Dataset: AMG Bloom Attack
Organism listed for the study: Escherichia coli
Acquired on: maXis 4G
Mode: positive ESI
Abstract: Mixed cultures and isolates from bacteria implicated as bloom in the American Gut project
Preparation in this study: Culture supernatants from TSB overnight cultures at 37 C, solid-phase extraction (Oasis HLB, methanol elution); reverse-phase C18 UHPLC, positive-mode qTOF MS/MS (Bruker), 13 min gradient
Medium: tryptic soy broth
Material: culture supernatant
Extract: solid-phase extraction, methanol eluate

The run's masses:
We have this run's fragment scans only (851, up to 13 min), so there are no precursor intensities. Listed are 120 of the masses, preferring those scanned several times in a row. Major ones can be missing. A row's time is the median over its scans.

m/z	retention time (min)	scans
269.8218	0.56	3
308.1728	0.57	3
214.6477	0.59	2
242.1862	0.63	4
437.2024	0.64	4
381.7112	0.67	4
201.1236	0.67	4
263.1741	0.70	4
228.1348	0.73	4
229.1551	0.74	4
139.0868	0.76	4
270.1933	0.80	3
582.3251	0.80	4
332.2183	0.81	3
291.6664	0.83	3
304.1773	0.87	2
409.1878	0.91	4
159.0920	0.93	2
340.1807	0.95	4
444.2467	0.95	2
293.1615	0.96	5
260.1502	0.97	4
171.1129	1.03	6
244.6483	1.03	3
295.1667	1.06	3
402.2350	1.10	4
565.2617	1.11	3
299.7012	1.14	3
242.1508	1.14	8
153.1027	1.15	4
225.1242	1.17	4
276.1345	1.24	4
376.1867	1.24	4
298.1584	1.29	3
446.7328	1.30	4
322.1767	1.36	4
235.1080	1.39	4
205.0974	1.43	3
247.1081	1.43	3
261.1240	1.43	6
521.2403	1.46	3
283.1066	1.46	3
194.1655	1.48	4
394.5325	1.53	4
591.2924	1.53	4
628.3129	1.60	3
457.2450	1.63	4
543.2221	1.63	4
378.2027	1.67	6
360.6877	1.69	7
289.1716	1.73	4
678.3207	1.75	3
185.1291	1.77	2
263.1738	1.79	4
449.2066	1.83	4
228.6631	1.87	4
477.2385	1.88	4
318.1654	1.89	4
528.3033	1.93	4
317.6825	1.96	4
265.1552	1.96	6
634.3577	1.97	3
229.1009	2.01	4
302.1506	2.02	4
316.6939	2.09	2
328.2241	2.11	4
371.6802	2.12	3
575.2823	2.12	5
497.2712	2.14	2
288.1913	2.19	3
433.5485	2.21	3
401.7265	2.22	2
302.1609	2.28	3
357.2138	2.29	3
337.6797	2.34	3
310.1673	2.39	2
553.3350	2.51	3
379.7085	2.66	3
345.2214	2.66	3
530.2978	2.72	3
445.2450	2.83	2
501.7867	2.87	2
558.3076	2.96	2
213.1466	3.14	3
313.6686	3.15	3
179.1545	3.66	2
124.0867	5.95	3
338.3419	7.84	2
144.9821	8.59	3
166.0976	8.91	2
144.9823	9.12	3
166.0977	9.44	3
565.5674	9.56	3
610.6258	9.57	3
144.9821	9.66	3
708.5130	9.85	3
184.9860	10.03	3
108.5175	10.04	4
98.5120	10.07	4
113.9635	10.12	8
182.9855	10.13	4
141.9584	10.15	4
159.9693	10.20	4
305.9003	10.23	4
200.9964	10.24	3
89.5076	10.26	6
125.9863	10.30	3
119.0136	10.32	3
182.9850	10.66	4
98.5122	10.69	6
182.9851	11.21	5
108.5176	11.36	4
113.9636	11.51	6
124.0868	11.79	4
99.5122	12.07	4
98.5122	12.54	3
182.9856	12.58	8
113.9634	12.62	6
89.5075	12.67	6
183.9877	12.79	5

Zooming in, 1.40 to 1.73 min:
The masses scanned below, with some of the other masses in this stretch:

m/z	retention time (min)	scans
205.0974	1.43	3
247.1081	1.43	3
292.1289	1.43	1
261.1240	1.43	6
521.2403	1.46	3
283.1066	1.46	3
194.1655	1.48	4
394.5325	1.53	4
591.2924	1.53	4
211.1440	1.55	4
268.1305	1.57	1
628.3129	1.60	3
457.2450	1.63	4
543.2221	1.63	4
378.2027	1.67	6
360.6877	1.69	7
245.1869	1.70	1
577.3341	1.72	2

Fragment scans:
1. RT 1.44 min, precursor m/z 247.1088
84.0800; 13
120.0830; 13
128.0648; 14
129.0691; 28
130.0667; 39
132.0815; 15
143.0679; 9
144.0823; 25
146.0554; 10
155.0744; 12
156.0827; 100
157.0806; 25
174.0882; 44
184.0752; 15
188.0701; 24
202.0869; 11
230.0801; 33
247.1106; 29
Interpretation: Neutral losses: NH3 to 230.0801, CH3NO to 202.0869. Ion formula C13H15N2O3+; adduct and structure open. A better scan would help confirm this. Much of the strong signal is not assigned to this ion.

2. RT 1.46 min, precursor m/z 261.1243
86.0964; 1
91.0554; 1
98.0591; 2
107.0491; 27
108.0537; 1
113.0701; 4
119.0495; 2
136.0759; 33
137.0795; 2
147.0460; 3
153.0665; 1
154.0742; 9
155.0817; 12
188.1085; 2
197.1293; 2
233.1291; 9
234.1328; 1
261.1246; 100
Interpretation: Level 2: cyclo(tyrosyl-prolyl) | C14H16N2O3 | [M+H]+ | O=C1C(Cc2ccc(O)cc2)N=C(O)C2CCCN12. Belongs to Organic acids and derivatives / Carboxylic acids and derivatives.

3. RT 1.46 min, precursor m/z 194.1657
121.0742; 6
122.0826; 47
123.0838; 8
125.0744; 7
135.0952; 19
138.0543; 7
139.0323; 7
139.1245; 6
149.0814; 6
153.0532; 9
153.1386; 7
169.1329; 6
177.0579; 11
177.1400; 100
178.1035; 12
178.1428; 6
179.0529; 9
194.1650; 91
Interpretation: Neutral losses: NH3 to 177.1400. Likely formula C11H19N3 ([M+H]+, ion C11H20N3+). A better scan would help confirm this. (p = 0.92)

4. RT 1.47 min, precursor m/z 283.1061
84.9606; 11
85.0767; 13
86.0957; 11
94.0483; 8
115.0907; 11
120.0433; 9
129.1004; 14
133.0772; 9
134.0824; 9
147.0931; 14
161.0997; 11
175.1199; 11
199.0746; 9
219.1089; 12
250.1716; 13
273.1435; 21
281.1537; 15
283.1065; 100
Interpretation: Comes out with scan 2, and together they fit one molecule, C14H16N2O3, as [M+H]+ there and [M+Na]+ here. The ion is then C14H16N2NaO3+.

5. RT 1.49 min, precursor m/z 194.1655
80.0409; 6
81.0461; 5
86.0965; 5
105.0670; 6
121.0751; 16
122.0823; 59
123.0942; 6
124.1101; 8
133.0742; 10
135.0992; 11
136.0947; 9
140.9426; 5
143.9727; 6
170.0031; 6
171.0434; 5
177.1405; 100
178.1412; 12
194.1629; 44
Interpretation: Ion formula C11H20N3+; adduct and structure open. A better scan would help confirm this.

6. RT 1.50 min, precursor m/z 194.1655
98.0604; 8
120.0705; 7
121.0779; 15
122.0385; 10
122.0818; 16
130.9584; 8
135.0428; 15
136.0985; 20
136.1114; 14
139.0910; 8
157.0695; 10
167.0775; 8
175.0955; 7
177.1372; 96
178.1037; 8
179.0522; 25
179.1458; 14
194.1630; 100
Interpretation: Neutral losses: NH3 to 177.1372. Likely formula C11H19N3 ([M+H]+, ion C11H20N3+). (p = 0.76).
Candidates for C11H19N3 [M+H]+, with the chance of each:
  0.07 Cc1ccc(N)c(NCCCCN)c1 (in silico)
  0.04 2-(aminomethyl)-N,N-dimethyl-6-propan-2-ylpyridin-4-amine, CC(C)c1cc(N(C)C)cc(CN)n1
  0.89 other

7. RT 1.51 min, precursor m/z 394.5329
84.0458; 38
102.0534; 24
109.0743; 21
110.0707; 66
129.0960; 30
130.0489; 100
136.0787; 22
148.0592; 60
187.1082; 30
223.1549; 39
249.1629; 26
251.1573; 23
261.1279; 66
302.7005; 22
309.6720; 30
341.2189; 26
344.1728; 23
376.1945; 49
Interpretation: Low-mass fragments fit 102.0534 C4H8NO2+, 84.0458 C4H6NO+. Often a marker: 84.0458 (glutamate or glutamine fragment); isomers are possible.

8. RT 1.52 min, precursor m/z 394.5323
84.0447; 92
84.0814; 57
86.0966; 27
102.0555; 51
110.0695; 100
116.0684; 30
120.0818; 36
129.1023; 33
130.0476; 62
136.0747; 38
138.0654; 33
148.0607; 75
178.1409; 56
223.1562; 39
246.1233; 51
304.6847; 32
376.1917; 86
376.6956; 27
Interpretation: Low-mass fragments fit 102.0555 C4H8NO2+, 86.0966 C5H12N+, 84.0814 C5H10N+, 84.0447 C4H6NO+. Often a marker: 86.0966 (leucine or isoleucine immonium), 84.0814 (lysine or pipecolate immonium), 84.0447 (glutamate or glutamine fragment); isomers are possible.

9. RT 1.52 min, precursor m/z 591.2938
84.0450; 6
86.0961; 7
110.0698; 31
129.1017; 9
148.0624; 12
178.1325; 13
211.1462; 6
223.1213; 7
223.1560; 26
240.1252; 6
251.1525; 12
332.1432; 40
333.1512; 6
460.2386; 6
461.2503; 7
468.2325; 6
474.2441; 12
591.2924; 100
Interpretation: Low-mass fragments fit 86.0961 C5H12N+, 84.0450 C4H6NO+. Often a marker: 86.0961 (leucine or isoleucine immonium); isomers are possible.

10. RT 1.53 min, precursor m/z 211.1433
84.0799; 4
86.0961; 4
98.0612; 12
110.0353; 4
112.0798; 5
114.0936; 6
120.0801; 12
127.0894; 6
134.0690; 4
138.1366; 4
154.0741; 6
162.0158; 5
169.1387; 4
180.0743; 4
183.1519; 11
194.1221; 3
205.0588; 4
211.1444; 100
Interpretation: Neutral losses: C3H9NO2 to 120.0801. [M+H]+ of C11H18N2O2; a weak lead is Cyclo(proline-leucine), CC(C)CC1NC(=O)C2CCCN2C1=O or something close to it.

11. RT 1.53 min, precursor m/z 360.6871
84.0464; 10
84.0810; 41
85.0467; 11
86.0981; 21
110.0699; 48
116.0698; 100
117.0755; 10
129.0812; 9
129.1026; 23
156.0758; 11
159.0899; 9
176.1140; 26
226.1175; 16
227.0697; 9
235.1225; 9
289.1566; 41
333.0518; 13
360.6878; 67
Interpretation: Low-mass fragments fit 116.0698 C5H10NO2+, 84.0810 C5H10N+. Often a marker: 84.0810 (lysine or pipecolate immonium); isomers are possible.

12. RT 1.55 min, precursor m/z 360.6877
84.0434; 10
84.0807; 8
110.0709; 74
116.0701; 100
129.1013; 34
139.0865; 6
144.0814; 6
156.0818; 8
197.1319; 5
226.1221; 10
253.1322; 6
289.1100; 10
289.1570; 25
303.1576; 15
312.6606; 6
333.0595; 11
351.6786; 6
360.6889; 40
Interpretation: Low-mass fragments fit 116.0701 C5H10NO2+, 84.0807 C5H10N+.

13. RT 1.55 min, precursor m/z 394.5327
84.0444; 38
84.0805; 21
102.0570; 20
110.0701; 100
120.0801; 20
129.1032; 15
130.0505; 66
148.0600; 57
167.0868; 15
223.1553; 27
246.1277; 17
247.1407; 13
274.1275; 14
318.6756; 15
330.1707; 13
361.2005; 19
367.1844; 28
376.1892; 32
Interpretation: Low-mass fragments fit 129.1032 C6H13N2O+, 84.0805 C5H10N+, 84.0444 C4H6NO+. Often a marker: 84.0805 (lysine or pipecolate immonium), 84.0444 (glutamate or glutamine fragment); isomers are possible.

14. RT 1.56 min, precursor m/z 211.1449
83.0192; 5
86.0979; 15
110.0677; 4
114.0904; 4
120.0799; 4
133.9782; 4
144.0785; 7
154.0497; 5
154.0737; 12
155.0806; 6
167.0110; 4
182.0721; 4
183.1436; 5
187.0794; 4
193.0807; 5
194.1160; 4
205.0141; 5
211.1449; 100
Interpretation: Neutral losses: C4H8 to 155.0806, C3H9NO2 to 120.0799. [M+H]+ of C11H18N2O2; a weak lead is Cyclo(proline-leucine), CC(C)CC1NC(=O)C2CCCN2C1=O or something close to it.

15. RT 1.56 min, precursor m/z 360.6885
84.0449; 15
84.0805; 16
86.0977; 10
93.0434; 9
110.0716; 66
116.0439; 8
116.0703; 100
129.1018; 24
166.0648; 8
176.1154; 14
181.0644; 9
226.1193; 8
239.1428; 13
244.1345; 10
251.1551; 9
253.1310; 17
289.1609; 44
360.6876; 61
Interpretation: Low-mass fragments fit 116.0703 C5H10NO2+, 86.0977 C5H12N+, 84.0805 C5H10N+, 84.0449 C4H6NO+. Often a marker: 84.0805 (lysine or pipecolate immonium); isomers are possible.

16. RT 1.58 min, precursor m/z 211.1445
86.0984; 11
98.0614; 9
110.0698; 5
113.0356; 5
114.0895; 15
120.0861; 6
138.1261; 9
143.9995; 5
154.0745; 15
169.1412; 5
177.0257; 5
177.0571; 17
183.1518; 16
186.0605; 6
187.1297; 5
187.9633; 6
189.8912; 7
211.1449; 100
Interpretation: Tentative composition C11H19N2O2+.

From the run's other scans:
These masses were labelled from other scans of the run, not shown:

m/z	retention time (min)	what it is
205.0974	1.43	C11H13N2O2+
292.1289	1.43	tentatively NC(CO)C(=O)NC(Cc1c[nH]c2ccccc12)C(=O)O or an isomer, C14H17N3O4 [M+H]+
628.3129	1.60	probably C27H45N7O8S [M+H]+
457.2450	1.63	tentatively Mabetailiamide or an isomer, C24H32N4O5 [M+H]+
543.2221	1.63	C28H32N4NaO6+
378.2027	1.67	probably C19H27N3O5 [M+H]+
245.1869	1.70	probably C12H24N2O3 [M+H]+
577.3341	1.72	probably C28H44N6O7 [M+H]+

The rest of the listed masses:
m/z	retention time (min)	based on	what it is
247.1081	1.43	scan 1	probably C13H15N2O3+ (the spectrum may be mixed)
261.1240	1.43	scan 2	putatively cyclo(tyrosyl-prolyl), C14H16N2O3 [M+H]+
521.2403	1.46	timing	probably [2M+H]+ of the molecule that gives 261.1240 (putatively cyclo(tyrosyl-prolyl))
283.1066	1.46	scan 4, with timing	probably [M+Na]+ of the molecule that gives 261.1240 (putatively cyclo(tyrosyl-prolyl))
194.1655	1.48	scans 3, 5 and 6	probably C11H19N3 [M+H]+
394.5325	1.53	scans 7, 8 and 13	no label
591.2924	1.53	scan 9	no label
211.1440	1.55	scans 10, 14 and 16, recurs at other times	tentatively Cyclo(proline-leucine) or an isomer, C11H18N2O2 [M+H]+ (perhaps background, or a peak's tail)
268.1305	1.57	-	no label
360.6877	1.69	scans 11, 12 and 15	no label

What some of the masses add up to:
- At 1.43 min, 3 masses probably come from one molecule, putatively cyclo(tyrosyl-prolyl) (C14H16N2O3): 261.1240 [M+H]+, 283.1066 [M+Na]+ and 521.2403 [2M+H]+.